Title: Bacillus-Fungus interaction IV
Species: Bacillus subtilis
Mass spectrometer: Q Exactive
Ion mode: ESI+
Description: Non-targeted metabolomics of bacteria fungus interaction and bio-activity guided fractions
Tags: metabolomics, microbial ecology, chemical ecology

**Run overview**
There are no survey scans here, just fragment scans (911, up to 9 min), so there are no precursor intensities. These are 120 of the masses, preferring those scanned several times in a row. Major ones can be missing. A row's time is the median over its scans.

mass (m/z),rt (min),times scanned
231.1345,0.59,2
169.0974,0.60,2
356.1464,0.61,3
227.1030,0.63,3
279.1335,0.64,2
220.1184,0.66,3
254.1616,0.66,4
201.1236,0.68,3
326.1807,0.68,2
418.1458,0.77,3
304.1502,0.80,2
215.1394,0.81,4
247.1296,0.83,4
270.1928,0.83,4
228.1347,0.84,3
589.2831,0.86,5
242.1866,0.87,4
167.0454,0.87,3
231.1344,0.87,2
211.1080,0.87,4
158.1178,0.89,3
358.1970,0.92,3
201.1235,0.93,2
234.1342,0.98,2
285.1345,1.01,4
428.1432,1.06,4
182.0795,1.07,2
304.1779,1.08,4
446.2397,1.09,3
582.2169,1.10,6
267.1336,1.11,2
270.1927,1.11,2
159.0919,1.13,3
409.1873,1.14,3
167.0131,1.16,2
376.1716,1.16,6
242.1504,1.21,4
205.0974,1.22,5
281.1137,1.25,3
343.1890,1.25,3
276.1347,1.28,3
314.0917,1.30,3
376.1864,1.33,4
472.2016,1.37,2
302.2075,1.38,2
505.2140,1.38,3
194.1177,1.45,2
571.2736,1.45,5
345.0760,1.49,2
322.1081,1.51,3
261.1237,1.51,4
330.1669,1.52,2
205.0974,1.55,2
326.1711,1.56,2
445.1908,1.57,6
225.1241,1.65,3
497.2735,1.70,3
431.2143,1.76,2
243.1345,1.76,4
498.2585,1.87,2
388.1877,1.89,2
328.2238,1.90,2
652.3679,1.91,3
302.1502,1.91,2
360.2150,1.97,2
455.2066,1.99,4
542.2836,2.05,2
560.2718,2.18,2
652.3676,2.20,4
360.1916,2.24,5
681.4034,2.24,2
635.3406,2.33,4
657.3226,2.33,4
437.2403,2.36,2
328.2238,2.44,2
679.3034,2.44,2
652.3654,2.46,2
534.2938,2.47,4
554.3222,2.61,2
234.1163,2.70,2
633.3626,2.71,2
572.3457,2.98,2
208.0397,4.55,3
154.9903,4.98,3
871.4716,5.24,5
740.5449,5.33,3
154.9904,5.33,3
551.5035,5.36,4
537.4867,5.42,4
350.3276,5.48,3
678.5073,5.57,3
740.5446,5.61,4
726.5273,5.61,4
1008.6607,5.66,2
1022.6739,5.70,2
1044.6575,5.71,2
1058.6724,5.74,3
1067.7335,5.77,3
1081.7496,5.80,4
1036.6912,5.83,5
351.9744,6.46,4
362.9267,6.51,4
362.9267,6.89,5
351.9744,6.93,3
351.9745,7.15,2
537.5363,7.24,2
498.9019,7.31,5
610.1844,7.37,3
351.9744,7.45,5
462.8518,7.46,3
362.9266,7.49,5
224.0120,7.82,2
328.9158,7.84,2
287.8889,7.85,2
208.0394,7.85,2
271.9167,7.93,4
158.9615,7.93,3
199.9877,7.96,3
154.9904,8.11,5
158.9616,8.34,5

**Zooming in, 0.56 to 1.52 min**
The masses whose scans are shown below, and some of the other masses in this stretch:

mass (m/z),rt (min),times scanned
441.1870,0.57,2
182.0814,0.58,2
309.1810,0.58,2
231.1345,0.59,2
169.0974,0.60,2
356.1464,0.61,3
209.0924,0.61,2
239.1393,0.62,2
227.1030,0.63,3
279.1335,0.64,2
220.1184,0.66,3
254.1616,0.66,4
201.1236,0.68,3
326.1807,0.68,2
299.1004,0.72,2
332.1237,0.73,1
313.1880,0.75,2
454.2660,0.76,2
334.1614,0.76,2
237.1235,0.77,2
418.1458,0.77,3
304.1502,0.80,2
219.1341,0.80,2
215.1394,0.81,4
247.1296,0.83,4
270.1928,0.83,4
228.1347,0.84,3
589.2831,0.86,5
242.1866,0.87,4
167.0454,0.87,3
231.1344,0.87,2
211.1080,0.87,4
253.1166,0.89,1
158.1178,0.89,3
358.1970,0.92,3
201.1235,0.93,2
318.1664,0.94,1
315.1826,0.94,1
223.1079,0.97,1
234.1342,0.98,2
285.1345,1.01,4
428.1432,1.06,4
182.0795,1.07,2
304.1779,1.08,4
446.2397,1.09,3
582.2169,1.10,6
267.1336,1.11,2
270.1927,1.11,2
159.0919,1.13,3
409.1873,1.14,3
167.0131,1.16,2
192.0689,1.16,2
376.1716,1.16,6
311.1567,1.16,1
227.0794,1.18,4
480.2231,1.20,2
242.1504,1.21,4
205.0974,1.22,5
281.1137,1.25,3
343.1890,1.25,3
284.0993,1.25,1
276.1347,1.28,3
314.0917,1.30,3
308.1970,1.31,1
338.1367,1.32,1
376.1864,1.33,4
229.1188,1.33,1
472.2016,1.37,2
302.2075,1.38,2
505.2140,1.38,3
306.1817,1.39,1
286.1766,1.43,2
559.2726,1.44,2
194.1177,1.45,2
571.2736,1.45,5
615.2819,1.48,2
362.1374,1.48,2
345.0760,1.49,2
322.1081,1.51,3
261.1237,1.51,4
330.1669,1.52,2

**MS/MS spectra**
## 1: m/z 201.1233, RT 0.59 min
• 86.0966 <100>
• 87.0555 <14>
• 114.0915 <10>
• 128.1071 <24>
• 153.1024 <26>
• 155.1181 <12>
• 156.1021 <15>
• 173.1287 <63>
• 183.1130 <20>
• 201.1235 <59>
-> Likely formula C9H16N2O3 ([M+H]+, ion C9H17N2O3+). (p = 0.95). Class: Carboxylic acids and derivatives.
Assigned peaks: m/z 86.0966 C5H12N+ (loss of C4H5NO3) | m/z 87.0555 C3H7N2O+ (loss of C6H10O2) | m/z 114.0915 C6H12NO+ (loss of C3H5NO2) | m/z 128.1071 C7H14NO+ (loss of C2H3NO2) | m/z 153.1024 C8H13N2O+ (loss of CH4O2) | m/z 155.1181 C8H15N2O+ (loss of CH2O2) | m/z 156.1021 C8H14NO2+ (loss of CH3NO) | m/z 173.1287 C8H17N2O2+ (loss of CO) | m/z 183.1130 C9H15N2O2+ (loss of H2O) | m/z 201.1235 precursor

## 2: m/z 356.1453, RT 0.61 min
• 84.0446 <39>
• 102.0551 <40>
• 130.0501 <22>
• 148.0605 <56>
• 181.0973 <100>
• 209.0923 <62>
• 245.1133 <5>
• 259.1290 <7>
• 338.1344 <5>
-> Tentative composition C15H22N3O7+. (p = 0.90).
Assigned peaks: m/z 84.0446 C4H6NO+ | m/z 102.0551 C4H8NO2+ | m/z 130.0501 C5H8NO3+ | m/z 148.0605 C5H10NO4+ | m/z 181.0973 C9H13N2O2+ (loss of C6H9NO5) | m/z 209.0923 C10H13N2O3+ (loss of C5H9NO4) | m/z 245.1133 C10H17N2O5+ (loss of C5H5NO2) | m/z 259.1290 C11H19N2O5+ (loss of C4H3NO2) | m/z 338.1344 C15H20N3O6+ (loss of H2O)

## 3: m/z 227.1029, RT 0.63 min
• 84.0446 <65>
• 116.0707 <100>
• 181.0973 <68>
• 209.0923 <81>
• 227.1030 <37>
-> C10H14N2O4, [M+H]+: PyroGlu-Pro or an isomer (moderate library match). O=C1CCC(C(=O)N2CCCC2C(=O)O)N1. Class: Organic acids and derivatives / Carboxylic acids and derivatives.
Assigned peaks: m/z 84.0446 C4H6NO+ (loss of C6H9NO3) | m/z 116.0707 C5H10NO2+ (loss of C5H5NO2) | m/z 181.0973 C9H13N2O2+ (loss of CH2O2) | m/z 209.0923 C10H13N2O3+ (loss of H2O) | m/z 227.1030 precursor

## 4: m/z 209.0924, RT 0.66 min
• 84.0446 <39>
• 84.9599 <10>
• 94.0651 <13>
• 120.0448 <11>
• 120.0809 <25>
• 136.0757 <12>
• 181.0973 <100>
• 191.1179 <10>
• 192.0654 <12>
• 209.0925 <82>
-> The ion is C10H13N2O3+. (p = 1.00).
Assigned peaks: m/z 84.0446 C4H6NO+ (loss of C6H7NO2) | m/z 94.0651 C6H8N+ (loss of C4H5NO3) | m/z 120.0448 C7H6NO+ (loss of C3H7NO2) | m/z 120.0809 C8H10N+ (loss of C2H3NO3) | m/z 136.0757 C8H10NO+ (loss of C2H3NO2) | m/z 181.0973 C9H13N2O2+ (loss of CO) | m/z 192.0654 C10H10NO3+ (loss of NH3) | m/z 209.0925 precursor

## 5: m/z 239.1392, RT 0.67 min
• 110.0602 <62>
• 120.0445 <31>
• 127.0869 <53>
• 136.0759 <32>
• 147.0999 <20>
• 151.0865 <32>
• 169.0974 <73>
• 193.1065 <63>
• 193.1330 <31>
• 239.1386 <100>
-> The ion is C12H19N2O3+. (p = 0.97).
Assigned peaks: m/z 110.0602 C6H8NO+ (loss of C6H11NO2) | m/z 120.0445 C7H6NO+ (loss of C5H13NO2) | m/z 127.0869 C6H11N2O+ (loss of C6H8O2) | m/z 136.0759 C8H10NO+ (loss of C4H9NO2) | m/z 151.0865 C8H11N2O+ (loss of C4H8O2) | m/z 169.0974 C8H13N2O2+ (loss of C4H6O) | m/z 193.1330 C11H17N2O+ (loss of CH2O2) | m/z 239.1386 precursor

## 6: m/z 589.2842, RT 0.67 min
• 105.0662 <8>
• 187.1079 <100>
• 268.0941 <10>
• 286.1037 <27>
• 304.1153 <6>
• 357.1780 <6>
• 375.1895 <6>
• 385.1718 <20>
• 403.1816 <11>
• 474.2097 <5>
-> Likely formula C24H40N6O11 ([M+H]+, ion C24H41N6O11+). (p = 0.92). Class: Carboxylic acids and derivatives.
Assigned peaks: m/z 105.0662 C3H9N2O2+ | m/z 187.1079 C8H15N2O3+ | m/z 286.1037 C11H16N3O6+ | m/z 357.1780 C15H25N4O6+ | m/z 403.1816 C16H27N4O8+ (loss of C8H14N2O3) | m/z 474.2097 C20H32N3O10+ (loss of C4H9N3O)
Ranked candidates for C24H40N6O11 [M+H]+: CC(NC(=O)C1CCCN1C(=O)C(NC(=O)C(NC(=O)C(CC(=O)O)NC(=O)C(N)CO)C(C)O)C(C)C)C(=O)O (in silico) (0.11) | other (0.89)

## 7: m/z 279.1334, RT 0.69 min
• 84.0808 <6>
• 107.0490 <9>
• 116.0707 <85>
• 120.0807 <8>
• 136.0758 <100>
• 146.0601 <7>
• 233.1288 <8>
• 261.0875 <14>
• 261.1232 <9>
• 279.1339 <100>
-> Likely formula C14H18N2O4 ([M+H]+, ion C14H19N2O4+). (p = 0.91). Class: Carboxylic acids and derivatives.
Assigned peaks: m/z 84.0808 C5H10N+ (loss of C9H9NO4) | m/z 107.0490 C7H7O+ (loss of C7H12N2O3) | m/z 116.0707 C5H10NO2+ (loss of C9H9NO2) | m/z 120.0807 C8H10N+ (loss of C6H9NO4) | m/z 136.0758 C8H10NO+ (loss of C6H9NO3) | m/z 146.0601 C9H8NO+ (loss of C5H11NO3) | m/z 233.1288 C13H17N2O2+ (loss of CH2O2) | m/z 261.1232 C14H17N2O3+ (loss of H2O) | m/z 279.1339 precursor

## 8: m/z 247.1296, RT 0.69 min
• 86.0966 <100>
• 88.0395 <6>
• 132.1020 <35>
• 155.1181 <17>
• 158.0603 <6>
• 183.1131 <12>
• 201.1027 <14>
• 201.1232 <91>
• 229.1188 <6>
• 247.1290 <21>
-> The ion is C10H19N2O5+. (p = 1.00).
Assigned peaks: m/z 86.0966 C5H12N+ (loss of C5H7NO5) | m/z 88.0395 C3H6NO2+ (loss of C7H13NO3) | m/z 132.1020 C6H14NO2+ (loss of C4H5NO3) | m/z 155.1181 C8H15N2O+ (loss of C2H4O4) | m/z 158.0603 C10H8NO+ | m/z 183.1131 C9H15N2O2+ (loss of CH2O2 + H2O) | m/z 201.1232 C9H17N2O3+ (loss of CH2O2) | m/z 229.1188 C10H17N2O4+ (loss of H2O) | m/z 247.1290 precursor

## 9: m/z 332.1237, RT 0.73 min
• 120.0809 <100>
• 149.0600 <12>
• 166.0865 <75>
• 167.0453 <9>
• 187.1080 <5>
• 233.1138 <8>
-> Low-mass fragments fit 120.0809 C8H10N+. Tentative formulas, best first: C16H18N3O5+ 0.27.

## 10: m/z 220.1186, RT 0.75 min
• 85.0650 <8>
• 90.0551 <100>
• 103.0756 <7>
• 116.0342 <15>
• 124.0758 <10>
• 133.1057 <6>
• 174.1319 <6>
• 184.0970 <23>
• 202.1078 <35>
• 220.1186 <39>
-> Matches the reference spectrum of pantothenic acid. Formula C9H17NO5, ion [M+H]+, structure C(C)(C)(CO)C(O)C(=O)NCCC(=O)O. Class: Organooxygen compounds.
Assigned peaks: m/z 85.0650 C5H9O+ (loss of C4H9NO4) | m/z 90.0551 C3H8NO2+ (loss of C6H10O3) | m/z 103.0756 C5H11O2+ (piece *C(O)C(C)(C)CO) | m/z 116.0342 C4H6NO3+ (piece *C(=O)NCCC(=O)O) | m/z 124.0758 C7H10NO+ | m/z 184.0970 C9H14NO3+ (loss of 2 H2O) | m/z 202.1078 C9H16NO4+ (loss of H2O) | m/z 220.1186 precursor

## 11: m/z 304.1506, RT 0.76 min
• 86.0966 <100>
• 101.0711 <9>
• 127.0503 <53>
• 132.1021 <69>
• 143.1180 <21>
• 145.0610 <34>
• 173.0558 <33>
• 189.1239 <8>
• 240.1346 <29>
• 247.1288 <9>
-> Likely formula C12H21N3O6 ([M+H]+, ion C12H22N3O6+). (p = 0.98). Class: Polypeptides.
Assigned peaks: m/z 86.0966 C5H12N+ | m/z 101.0711 C4H9N2O+ | m/z 127.0503 C5H7N2O2+ (loss of C7H15NO4) | m/z 132.1021 C6H14NO2+ (loss of C6H8N2O4) | m/z 143.1180 C7H15N2O+ (loss of C5H7NO5) | m/z 145.0610 C5H9N2O3+ (loss of C7H13NO3) | m/z 173.0558 C6H9N2O4+ (loss of C6H13NO2) | m/z 189.1239 C8H17N2O3+ (loss of C4H5NO3) | m/z 240.1346 C11H18N3O3+ (loss of CH2O2 + H2O) | m/z 247.1288 C10H19N2O5+ (loss of C2H3NO)
Ranked candidates for C12H21N3O6 [M+H]+: Asp-Gly-Leu, CC(C)CC(NC(=O)CNC(=O)C(N)CC(=O)O)C(=O)O (0.16) | Asp-Gly-Ile, CCC(C)C(NC(=O)CNC(=O)C(N)CC(=O)O)C(=O)O (0.09) | other (0.75)

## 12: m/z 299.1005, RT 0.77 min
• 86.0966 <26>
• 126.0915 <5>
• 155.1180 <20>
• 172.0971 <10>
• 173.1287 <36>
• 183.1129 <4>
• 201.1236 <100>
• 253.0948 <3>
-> Likely formula C9H19N2O7P ([M+H]+, ion C9H20N2O7P+). (p = 0.99). Class: Carboxylic acids and derivatives.
Assigned peaks: m/z 86.0966 C5H12N+ | m/z 126.0915 C7H12NO+ (loss of C2H8NO6P) | m/z 155.1180 C8H15N2O+ (loss of CH5O6P) | m/z 172.0971 C8H14NO3+ (loss of CH6NO4P) | m/z 173.1287 C8H17N2O2+ (loss of CH3O5P) | m/z 201.1236 C9H17N2O3+ (loss of H3PO4)

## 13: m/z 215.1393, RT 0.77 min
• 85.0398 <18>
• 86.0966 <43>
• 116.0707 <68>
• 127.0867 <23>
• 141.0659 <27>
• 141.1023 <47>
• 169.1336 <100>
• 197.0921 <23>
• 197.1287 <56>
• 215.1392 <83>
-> The ion is C10H19N2O3+. (p = 1.00).
Assigned peaks: m/z 85.0398 C3H5N2O+ (loss of C7H14O2) | m/z 86.0966 C5H12N+ (loss of C5H7NO3) | m/z 116.0707 C5H10NO2+ (loss of C5H9NO) | m/z 127.0867 C6H11N2O+ (loss of C4H8O2) | m/z 141.0659 C6H9N2O2+ (loss of C4H10O) | m/z 141.1023 C7H13N2O+ (loss of C3H6O2) | m/z 169.1336 C9H17N2O+ (loss of CH2O2) | m/z 197.1287 C10H17N2O2+ (loss of H2O) | m/z 215.1392 precursor

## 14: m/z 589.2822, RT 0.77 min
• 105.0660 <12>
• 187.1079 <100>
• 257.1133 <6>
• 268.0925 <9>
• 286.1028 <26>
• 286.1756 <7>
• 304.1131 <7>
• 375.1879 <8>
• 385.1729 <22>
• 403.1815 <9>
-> Likely formula C24H40N6O11 ([M+H]+, ion C24H41N6O11+). (p = 0.91). Class: Carboxylic acids and derivatives.
Assigned peaks: m/z 105.0660 C3H9N2O2+ | m/z 187.1079 C8H15N2O3+ | m/z 257.1133 C11H17N2O5+ | m/z 268.0925 C11H14N3O5+ | m/z 286.1028 C11H16N3O6+ | m/z 286.1756 C13H24N3O4+ | m/z 385.1729 C16H25N4O7+ | m/z 403.1815 C16H27N4O8+ (loss of C8H14N2O3)
Ranked candidates for C24H40N6O11 [M+H]+: CC(NC(=O)C1CCCN1C(=O)C(NC(=O)C(NC(=O)C(CC(=O)O)NC(=O)C(N)CO)C(C)O)C(C)C)C(=O)O (in silico) (0.11) | other (0.89)

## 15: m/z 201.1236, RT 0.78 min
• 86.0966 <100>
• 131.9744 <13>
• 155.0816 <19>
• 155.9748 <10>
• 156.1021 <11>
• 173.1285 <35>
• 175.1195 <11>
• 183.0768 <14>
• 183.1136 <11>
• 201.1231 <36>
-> The ion is C9H17N2O3+. Possibly formed in the source. (p = 0.99).
Assigned peaks: m/z 86.0966 C5H12N+ (loss of C4H5NO3) | m/z 155.0816 C7H11N2O2+ (loss of C2H6O) | m/z 156.1021 C8H14NO2+ (loss of CH3NO) | m/z 173.1285 C8H17N2O2+ (loss of CO) | m/z 183.1136 C9H15N2O2+ (loss of H2O) | m/z 201.1231 precursor

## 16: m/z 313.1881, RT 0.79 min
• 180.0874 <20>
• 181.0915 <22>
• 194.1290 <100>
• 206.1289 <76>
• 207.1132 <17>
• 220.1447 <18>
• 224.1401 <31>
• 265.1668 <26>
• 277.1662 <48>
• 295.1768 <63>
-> Likely formula C14H24N4O4 ([M+H]+, ion C14H25N4O4+). (p = 0.91). Class: Carboxylic acids and derivatives.
Assigned peaks: m/z 194.1290 C10H16N3O+ (loss of C4H9NO3) | m/z 206.1289 C11H16N3O+ (loss of C3H9NO3) | m/z 207.1132 C11H15N2O2+ (loss of C3H10N2O2) | m/z 220.1447 C12H18N3O+ (loss of C2H7NO3) | m/z 224.1401 C11H18N3O2+ (loss of C3H7NO2) | m/z 265.1668 C13H21N4O2+ (loss of CH4O2) | m/z 277.1662 C14H21N4O2+ (loss of 2 H2O) | m/z 295.1768 C14H23N4O3+ (loss of H2O)

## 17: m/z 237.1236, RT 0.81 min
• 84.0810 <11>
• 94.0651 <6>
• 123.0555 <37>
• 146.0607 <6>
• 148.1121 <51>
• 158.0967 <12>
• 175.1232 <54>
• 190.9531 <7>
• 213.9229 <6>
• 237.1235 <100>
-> The ion is C12H17N2O3+. (p = 0.99).
Assigned peaks: m/z 84.0810 C5H10N+ (loss of C7H7NO3) | m/z 94.0651 C6H8N+ (loss of C6H9NO3) | m/z 123.0555 C6H7N2O+ (loss of C6H10O2) | m/z 146.0607 C9H8NO+ (loss of C3H9NO2) | m/z 148.1121 C10H14N+ (loss of C2H3NO3) | m/z 158.0967 C11H12N+ (loss of CH5NO3) | m/z 175.1232 C11H15N2+ (loss of CH2O3) | m/z 237.1235 precursor
Ranked candidates for C12H17N2O3 [M]+: NC(=O)c1ccc[n+](CCCCCC(=O)O)c1 (in silico) (0.12) | other (0.88)

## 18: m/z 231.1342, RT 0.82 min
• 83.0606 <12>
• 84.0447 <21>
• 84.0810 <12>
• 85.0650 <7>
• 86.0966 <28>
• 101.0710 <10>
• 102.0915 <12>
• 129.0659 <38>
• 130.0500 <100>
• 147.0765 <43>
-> Likely formula C10H18N2O4 ([M+H]+, ion C10H19N2O4+). (p = 0.99). Class: Carboxylic acids and derivatives.
Assigned peaks: m/z 83.0606 C4H7N2+ (loss of C6H12O4) | m/z 84.0447 C4H6NO+ (loss of C6H13NO3) | m/z 84.0810 C5H10N+ (loss of C5H9NO4) | m/z 85.0650 C5H9O+ (loss of C5H10N2O3) | m/z 86.0966 C5H12N+ (loss of C5H7NO4) | m/z 101.0710 C4H9N2O+ (loss of C6H10O3) | m/z 102.0915 C5H12NO+ (loss of C5H7NO3) | m/z 129.0659 C5H9N2O2+ (loss of C5H10O2) | m/z 130.0500 C5H8NO3+ (loss of C5H11NO) | m/z 147.0765 C5H11N2O3+ (loss of C5H8O)
Ranked candidates for C10H18N2O4 [M+H]+: valerylglutamine, CCCCC(=O)NC(CCC(N)=O)C(=O)O (0.29) | isovalerylglutamine, CC(C)CC(=O)NC(CCC(N)=O)C(=O)O (0.10) | other (0.61)

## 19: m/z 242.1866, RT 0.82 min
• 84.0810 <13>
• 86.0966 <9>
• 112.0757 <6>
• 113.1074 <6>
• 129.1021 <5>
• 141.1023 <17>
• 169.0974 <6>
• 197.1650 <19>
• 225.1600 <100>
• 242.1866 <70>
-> Likely formula C12H23N3O2 ([M+H]+, ion C12H24N3O2+). (p = 0.74).
Assigned peaks: m/z 84.0810 C5H10N+ (loss of C7H14N2O2) | m/z 86.0966 C5H12N+ (loss of C7H12N2O2) | m/z 112.0757 C6H10NO+ (loss of C6H14N2O) | m/z 113.1074 C6H13N2+ (loss of C6H11NO2) | m/z 129.1021 C6H13N2O+ (loss of C6H11NO) | m/z 141.1023 C7H13N2O+ (loss of C5H11NO) | m/z 169.0974 C8H13N2O2+ (loss of C4H11N) | m/z 197.1650 C11H21N2O+ (loss of CH3NO) | m/z 225.1600 C12H21N2O2+ (loss of NH3) | m/z 242.1866 precursor
Ranked candidates for C12H23N3O2 [M+H]+: 3-(4-aminobutyl)-6-(2-methylpropyl)piperazine-2,5-dione, CC(C)CC1NC(=O)C(CCCCN)NC1=O (0.40) | 3-(4-aminobutyl)-6-[(2S)-butan-2-yl]piperazine-2,5-dione, CCC(C)C1NC(=O)C(CCCCN)NC1=O (in silico) (0.10) | other (0.50)

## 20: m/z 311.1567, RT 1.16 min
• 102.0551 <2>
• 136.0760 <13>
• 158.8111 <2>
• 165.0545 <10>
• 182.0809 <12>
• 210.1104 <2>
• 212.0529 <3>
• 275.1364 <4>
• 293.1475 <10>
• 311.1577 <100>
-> Tentative composition C13H24N2NaO5+. (p = 0.59).
Assigned peaks: m/z 102.0551 C4H8NO2+ | m/z 136.0760 C8H10NO+ | m/z 165.0545 C9H9O3+ | m/z 182.0809 C9H12NO3+ | m/z 210.1104 C9H17NNaO3+ (loss of C4H7NO2) | m/z 212.0529 C7H11NNaO5+ (loss of C6H13N) | m/z 293.1475 C13H22N2NaO4+ (loss of H2O) | m/z 311.1577 precursor

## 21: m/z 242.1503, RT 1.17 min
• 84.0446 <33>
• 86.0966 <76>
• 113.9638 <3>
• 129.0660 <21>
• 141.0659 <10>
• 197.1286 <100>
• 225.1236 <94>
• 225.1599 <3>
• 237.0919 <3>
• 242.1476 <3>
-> Tentatively CC(C)CC1NC(=O)C(CCC(N)=O)NC1=O or a related isomer (C11H19N3O3, [M+H]+). (p = 0.64). Class: Carboxylic acids and derivatives.
Assigned peaks: m/z 84.0446 C4H6NO+ (loss of C7H14N2O2) | m/z 86.0966 C5H12N+ (loss of C6H8N2O3) | m/z 129.0660 C5H9N2O2+ (loss of C6H11NO) | m/z 141.0659 C6H9N2O2+ (loss of C5H11NO) | m/z 197.1286 C10H17N2O2+ (loss of CH3NO) | m/z 225.1236 C11H17N2O3+ (loss of NH3) | m/z 242.1476 precursor

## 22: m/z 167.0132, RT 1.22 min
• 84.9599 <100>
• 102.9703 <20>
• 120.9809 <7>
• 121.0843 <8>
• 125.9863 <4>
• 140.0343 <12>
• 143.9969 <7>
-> Reads as calcium adduct ion (CaC5H7N2O2+). (p = 0.86)

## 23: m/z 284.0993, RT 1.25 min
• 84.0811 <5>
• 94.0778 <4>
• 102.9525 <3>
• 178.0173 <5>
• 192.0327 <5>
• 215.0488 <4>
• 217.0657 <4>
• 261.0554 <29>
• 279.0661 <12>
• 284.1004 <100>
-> Low-mass fragments fit 84.0811 C5H10N+.

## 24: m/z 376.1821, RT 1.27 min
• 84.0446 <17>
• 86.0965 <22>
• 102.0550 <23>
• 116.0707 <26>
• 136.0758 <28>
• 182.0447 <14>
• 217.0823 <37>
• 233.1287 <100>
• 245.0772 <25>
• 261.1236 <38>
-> Low-mass fragments fit 136.0758 C8H10NO+, 116.0707 C5H10NO2+, 102.0550 C4H8NO2+, 86.0965 C5H12N+, 84.0446 C4H6NO+.

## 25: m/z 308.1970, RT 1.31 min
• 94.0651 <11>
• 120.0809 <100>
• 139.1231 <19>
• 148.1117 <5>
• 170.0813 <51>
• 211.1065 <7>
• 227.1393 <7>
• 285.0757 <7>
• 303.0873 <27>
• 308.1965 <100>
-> Tentative composition C16H26N3O3+. A better scan would help confirm this. (p = 0.74).
Assigned peaks: m/z 94.0651 C6H8N+ | m/z 120.0809 C8H10N+ (loss of C8H16N2O3) | m/z 139.1231 C8H15N2+ (loss of C8H11NO3) | m/z 148.1117 C10H14N+ (loss of C6H12N2O3) | m/z 170.0813 C8H12NO3+ (loss of C8H14N2) | m/z 227.1393 C11H19N2O3+ (loss of C5H7N) | m/z 308.1965 precursor

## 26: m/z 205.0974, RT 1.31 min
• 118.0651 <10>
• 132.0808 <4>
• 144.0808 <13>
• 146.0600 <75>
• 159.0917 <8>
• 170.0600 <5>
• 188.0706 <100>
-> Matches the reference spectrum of Tryptophan. Formula C11H12N2O2, ion [M+H]+, structure NC(Cc1c[nH]c2ccccc12)C(=O)O. The isomer O=C(O)CNCc1c[nH]c2ccccc12 fits about as well. Compound class: Organoheterocyclic compounds > Indoles and derivatives.
Assigned peaks: m/z 118.0651 C8H8N+ (loss of C3H5NO2) | m/z 132.0808 C9H10N+ (loss of C2H3NO2) | m/z 144.0808 C10H10N+ (loss of CH3NO2) | m/z 146.0600 C9H8NO+ (loss of C2H5NO) | m/z 159.0917 C10H11N2+ (loss of CH2O2) | m/z 170.0600 C11H8NO+ (loss of H2O + NH3) | m/z 188.0706 C11H10NO2+ (loss of NH3)

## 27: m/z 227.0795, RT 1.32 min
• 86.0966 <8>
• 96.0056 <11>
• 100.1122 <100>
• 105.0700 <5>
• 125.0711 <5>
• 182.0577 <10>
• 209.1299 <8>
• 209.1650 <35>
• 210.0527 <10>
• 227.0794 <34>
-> Elutes with scan 26, and the two masses fit one molecule, C11H12N2O2, as [M+H]+ there and [M+Na]+ here. So this ion is probably C11H12N2NaO2+.

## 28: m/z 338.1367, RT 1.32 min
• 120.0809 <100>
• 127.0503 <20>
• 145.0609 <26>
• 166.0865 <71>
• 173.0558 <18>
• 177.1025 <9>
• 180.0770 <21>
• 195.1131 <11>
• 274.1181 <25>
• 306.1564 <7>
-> Tentatively Asp-Gly-Phe, NC(CC(=O)O)C(=O)NCC(=O)NC(Cc1ccccc1)C(=O)O or a related isomer (C15H19N3O6, [M+H]+). (p = 0.50).
Assigned peaks: m/z 120.0809 C8H10N+ | m/z 127.0503 C5H7N2O2+ | m/z 145.0609 C5H9N2O3+ (loss of C10H11NO3) | m/z 166.0865 C9H12NO2+ (loss of C6H8N2O4) | m/z 173.0558 C6H9N2O4+ (loss of C9H11NO2) | m/z 177.1025 C10H13N2O+ (loss of C5H7NO5) | m/z 180.0770 C8H10N3O2+ (loss of C7H10O4) | m/z 195.1131 C10H15N2O2+ (loss of C5H5NO4) | m/z 274.1181 C14H16N3O3+ (loss of CH2O2 + H2O)

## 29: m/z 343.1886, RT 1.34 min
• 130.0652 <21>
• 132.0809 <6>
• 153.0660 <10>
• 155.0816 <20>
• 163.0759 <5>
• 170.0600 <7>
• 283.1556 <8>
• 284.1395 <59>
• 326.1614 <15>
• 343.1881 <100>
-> Tentatively NC(N)=NCCCC1NC(=O)C(Cc2c[nH]c3ccccc23)NC1=O or a related isomer (C17H22N6O2, [M+H]+). (p = 0.55). Class: Indoles and derivatives.
Assigned peaks: m/z 130.0652 C9H8N+ | m/z 132.0809 C9H10N+ | m/z 153.0660 C7H9N2O2+ (loss of C10H14N4) | m/z 155.0816 C7H11N2O2+ (loss of C10H12N4) | m/z 163.0759 C10H11O2+ (loss of C7H12N6) | m/z 170.0600 C11H8NO+ (loss of C6H15N5O) | m/z 283.1556 C16H19N4O+ (loss of CH4N2O) | m/z 284.1395 C16H18N3O2+ (loss of CH5N3) | m/z 326.1614 C17H20N5O2+ (loss of NH3) | m/z 343.1881 precursor

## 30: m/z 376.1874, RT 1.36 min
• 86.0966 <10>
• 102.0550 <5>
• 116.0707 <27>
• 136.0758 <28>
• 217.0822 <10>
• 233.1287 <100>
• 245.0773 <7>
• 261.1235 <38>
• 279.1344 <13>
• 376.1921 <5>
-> [M+H]+ of C19H25N3O5; probably Pro-Tyr-Pro, O=C(NC(Cc1ccc(O)cc1)C(=O)N1CCCC1C(=O)O)C1CCCN1 or a near isomer. (p = 0.71).
Assigned peaks: m/z 86.0966 C5H12N+ | m/z 102.0550 C4H8NO2+ | m/z 116.0707 C5H10NO2+ | m/z 136.0758 C8H10NO+ | m/z 217.0822 C8H13N2O5+ (loss of C11H13N) | m/z 233.1287 C13H17N2O2+ (loss of C6H9NO3) | m/z 261.1235 C14H17N2O3+ (loss of C5H9NO2) | m/z 279.1344 C14H19N2O4+ (loss of C5H7NO)

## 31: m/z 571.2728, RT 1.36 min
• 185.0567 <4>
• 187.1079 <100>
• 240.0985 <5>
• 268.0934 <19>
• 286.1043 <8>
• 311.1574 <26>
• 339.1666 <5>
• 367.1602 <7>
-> Likely formula C24H38N6O10 ([M+H]+, ion C24H39N6O10+). (p = 0.81).
Assigned peaks: m/z 187.1079 C8H15N2O3+ | m/z 240.0985 C10H14N3O4+ | m/z 268.0934 C11H14N3O5+ | m/z 286.1043 C11H16N3O6+

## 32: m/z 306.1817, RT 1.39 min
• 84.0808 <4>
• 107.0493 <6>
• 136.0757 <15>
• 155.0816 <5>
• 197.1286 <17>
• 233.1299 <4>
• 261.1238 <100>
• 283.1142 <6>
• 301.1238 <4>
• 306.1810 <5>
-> Precursor loses C2H7N to 261.1238. Tentative formulas, best first: C16H24N3O3+ 0.83. Assuming C16H24N3O3+: assigned product ions: 261.1238 C14H17N2O3+, 197.1286 C10H17N2O2+, 155.0816 C7H11N2O2+, 136.0757 C8H10NO+, 107.0493 C7H7O+.

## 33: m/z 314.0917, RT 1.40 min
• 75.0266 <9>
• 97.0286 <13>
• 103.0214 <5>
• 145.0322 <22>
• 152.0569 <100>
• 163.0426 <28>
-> Likely CSCC1OC(n2cnc3c(=O)[nH]c(N)nc32)C(O)C1O (C11H15N5O4S, [M+H]+). (p = 0.75). Class: 5'-deoxyribonucleosides.
Assigned peaks: m/z 75.0266 C3H7S+ | m/z 97.0286 C5H5O2+ | m/z 103.0214 C4H7OS+ | m/z 145.0322 C6H9O2S+ (loss of C5H7N5O2) | m/z 152.0569 C5H6N5O+ protonated guanine | m/z 163.0426 C6H11O3S+ (piece *C1OC(CSC)C(O)C1O)
Ranked candidates for C11H15N5O4S [M+H]+: CSCC1OC(n2cnc3c(=O)[nH]c(N)nc32)C(O)C1O (0.75) | other (0.25)

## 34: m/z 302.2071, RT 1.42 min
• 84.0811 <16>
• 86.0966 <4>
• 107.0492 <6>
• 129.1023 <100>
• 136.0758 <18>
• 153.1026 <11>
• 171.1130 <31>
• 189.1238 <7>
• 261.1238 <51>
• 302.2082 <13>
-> Likely formula C14H27N3O4 ([M+H]+, ion C14H28N3O4+). (p = 0.97). Class: Carboxylic acids and derivatives.
Assigned peaks: m/z 84.0811 C5H10N+ | m/z 86.0966 C5H12N+ | m/z 107.0492 C7H7O+ | m/z 129.1023 C6H13N2O+ (loss of C8H15NO3) | m/z 136.0758 C8H10NO+ | m/z 153.1026 C8H13N2O+ (loss of C6H15NO3) | m/z 171.1130 C8H15N2O2+ (loss of C6H13NO2) | m/z 189.1238 C8H17N2O3+ (loss of C6H11NO) | m/z 302.2082 precursor
Ranked candidates for C14H27N3O4 [M+H]+: CC(=O)NC(CCCCN)C(=O)NC(CC(C)C)C(=O)O (in silico) (0.08) | CCC(C)C(NC(=O)C(CCCCN)NC(C)=O)C(=O)O (in silico) (0.03) | other (0.89)

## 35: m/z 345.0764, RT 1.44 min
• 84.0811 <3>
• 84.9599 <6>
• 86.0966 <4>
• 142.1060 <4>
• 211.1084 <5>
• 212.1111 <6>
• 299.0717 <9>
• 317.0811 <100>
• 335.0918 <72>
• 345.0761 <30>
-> Tentative composition C21H13O5+. (p = 0.72).
Assigned peaks: m/z 299.0717 C20H11O3+ (loss of CH2O2) | m/z 317.0811 C20H13O4+ (loss of CO) | m/z 345.0761 precursor

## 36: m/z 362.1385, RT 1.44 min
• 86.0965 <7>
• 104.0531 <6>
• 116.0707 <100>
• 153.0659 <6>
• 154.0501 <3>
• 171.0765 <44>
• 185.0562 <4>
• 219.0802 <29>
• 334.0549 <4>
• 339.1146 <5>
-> Tentatively Asp-Met-Pro, CSCCC(NC(=O)C(N)CC(=O)O)C(=O)N1CCCC1C(=O)O or a related isomer (C14H23N3O6S, [M+H]+). (p = 0.53). Class: Carboxylic acids and derivatives.
Assigned peaks: m/z 86.0965 C5H12N+ | m/z 104.0531 C4H10NS+ | m/z 116.0707 C5H10NO2+ | m/z 153.0659 C7H9N2O2+ | m/z 171.0765 C7H11N2O3+ (loss of C7H13NO3S) | m/z 219.0802 C8H15N2O3S+ (loss of C6H9NO3)
Ranked candidates for C14H23N3O6S [M+H]+: Asp-Met-Pro, CSCCC(NC(=O)C(N)CC(=O)O)C(=O)N1CCCC1C(=O)O (0.41) | Met-Asp-Pro, CSCCC(N)C(=O)NC(CC(=O)O)C(=O)N1CCCC1C(=O)O (0.04) | other (0.55)

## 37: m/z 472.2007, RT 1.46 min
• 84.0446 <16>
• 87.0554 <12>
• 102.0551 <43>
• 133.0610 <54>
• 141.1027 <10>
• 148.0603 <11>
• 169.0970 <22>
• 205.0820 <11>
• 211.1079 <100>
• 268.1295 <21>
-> Low-mass fragments fit 141.1027 C7H13N2O+, 102.0551 C4H8NO2+, 87.0554 C3H7N2O+, 84.0446 C4H6NO+.

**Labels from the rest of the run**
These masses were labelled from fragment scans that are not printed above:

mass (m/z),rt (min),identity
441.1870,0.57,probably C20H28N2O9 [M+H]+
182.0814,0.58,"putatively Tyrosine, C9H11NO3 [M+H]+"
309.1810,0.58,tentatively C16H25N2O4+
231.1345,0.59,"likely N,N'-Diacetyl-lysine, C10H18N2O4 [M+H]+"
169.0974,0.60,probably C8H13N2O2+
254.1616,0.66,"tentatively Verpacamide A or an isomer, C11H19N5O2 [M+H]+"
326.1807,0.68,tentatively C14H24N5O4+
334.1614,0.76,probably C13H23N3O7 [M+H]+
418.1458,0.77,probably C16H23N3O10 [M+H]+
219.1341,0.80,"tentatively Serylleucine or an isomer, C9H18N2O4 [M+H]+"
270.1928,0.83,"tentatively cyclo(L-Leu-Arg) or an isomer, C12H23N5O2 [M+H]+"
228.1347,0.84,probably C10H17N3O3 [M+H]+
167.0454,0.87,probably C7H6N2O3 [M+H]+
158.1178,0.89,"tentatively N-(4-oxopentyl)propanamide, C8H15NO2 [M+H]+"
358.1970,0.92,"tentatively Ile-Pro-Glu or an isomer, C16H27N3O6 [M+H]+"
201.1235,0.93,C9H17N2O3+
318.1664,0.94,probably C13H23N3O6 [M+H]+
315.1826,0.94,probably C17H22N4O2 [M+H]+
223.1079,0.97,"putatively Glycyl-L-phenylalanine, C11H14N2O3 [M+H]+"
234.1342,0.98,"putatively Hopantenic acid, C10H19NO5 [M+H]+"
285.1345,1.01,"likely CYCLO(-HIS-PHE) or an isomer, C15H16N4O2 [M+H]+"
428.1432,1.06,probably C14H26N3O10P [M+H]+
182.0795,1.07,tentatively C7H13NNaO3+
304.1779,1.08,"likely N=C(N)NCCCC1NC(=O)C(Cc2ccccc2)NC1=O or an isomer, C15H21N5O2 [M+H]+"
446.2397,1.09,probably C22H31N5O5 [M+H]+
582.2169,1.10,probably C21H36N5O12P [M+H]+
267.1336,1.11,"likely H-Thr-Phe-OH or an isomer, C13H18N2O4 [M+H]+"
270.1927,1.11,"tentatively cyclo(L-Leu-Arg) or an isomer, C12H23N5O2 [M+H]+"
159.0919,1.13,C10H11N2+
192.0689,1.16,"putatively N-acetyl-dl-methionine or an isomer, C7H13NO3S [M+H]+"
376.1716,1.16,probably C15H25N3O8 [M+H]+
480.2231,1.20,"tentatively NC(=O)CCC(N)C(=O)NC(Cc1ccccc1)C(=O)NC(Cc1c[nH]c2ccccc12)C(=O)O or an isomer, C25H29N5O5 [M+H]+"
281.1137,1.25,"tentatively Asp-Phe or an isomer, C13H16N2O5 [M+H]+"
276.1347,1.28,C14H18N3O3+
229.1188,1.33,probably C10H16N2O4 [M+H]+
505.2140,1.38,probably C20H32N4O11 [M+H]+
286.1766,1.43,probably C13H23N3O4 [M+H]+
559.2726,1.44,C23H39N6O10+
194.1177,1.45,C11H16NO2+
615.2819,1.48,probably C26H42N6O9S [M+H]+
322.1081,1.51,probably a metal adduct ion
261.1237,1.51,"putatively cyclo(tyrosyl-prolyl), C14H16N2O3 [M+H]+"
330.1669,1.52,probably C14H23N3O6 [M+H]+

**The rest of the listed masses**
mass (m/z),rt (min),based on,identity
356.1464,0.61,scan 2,tentatively C15H22N3O7+
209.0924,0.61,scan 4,C10H13N2O3+
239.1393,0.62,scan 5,C12H19N2O3+
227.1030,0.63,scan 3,"tentatively PyroGlu-Pro or an isomer, C10H14N2O4 [M+H]+"
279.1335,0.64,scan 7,probably C14H18N2O4 [M+H]+
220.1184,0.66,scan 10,"putatively pantothenic acid, C9H17NO5 [M+H]+"
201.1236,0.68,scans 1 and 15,probably C9H16N2O3 [M+H]+
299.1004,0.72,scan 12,probably C9H19N2O7P [M+H]+
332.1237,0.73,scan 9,unlabelled
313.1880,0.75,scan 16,probably C14H24N4O4 [M+H]+
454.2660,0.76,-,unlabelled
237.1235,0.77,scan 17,C12H17N2O3+
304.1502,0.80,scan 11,probably C12H21N3O6 [M+H]+
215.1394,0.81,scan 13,C10H19N2O3+
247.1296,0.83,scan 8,C10H19N2O5+
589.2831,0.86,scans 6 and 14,probably C24H40N6O11 [M+H]+
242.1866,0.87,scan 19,probably C12H23N3O2 [M+H]+
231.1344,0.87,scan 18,probably C10H18N2O4 [M+H]+
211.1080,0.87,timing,probably [M+H-NH3]+ of the molecule that gives 228.1347 (C10H17N3O3)
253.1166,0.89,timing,probably [M+Na]+ of the molecule that gives 231.1344 (C10H18N2O4)
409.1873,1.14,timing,probably [2M+H]+ of the molecule that gives 205.0974 (putatively Tryptophan or an isomer)
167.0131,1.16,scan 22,probably a calcium adduct ion
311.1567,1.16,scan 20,tentatively C13H24N2NaO5+
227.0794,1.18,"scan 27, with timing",probably [M+Na]+ of the molecule that gives 205.0974 (putatively Tryptophan or an isomer)
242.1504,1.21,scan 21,"tentatively CC(C)CC1NC(=O)C(CCC(N)=O)NC1=O or an isomer, C11H19N3O3 [M+H]+"
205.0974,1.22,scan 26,"putatively Tryptophan or an isomer, C11H12N2O2 [M+H]+"
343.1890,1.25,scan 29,"tentatively NC(N)=NCCCC1NC(=O)C(Cc2c[nH]c3ccccc23)NC1=O or an isomer, C17H22N6O2 [M+H]+"
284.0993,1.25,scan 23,unlabelled
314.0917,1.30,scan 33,"likely CSCC1OC(n2cnc3c(=O)[nH]c(N)nc32)C(O)C1O, C11H15N5O4S [M+H]+"
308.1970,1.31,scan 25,tentatively C16H26N3O3+
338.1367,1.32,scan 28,"tentatively Asp-Gly-Phe or an isomer, C15H19N3O6 [M+H]+"
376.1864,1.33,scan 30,"likely Pro-Tyr-Pro or an isomer, C19H25N3O5 [M+H]+"
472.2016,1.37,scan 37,unlabelled
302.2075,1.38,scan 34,probably C14H27N3O4 [M+H]+
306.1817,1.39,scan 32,unlabelled
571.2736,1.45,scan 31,probably C24H38N6O10 [M+H]+
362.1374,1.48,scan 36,"tentatively Asp-Met-Pro or an isomer, C14H23N3O6S [M+H]+"
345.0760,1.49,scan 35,tentatively C21H13O5+

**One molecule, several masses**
- At 0.84 min, 2 masses probably come from one molecule, C10H17N3O3: 228.1347 [M+H]+ and 211.1080 [M+H-NH3]+.
- At 0.87 min, 2 masses probably come from one molecule, C10H18N2O4: 231.1344 [M+H]+ and 253.1166 [M+Na]+.
- At 1.22 min, 3 masses probably come from one molecule, putatively Tryptophan or an isomer (C11H12N2O2): 205.0974 [M+H]+, 227.0794 [M+Na]+ and 409.1873 [2M+H]+.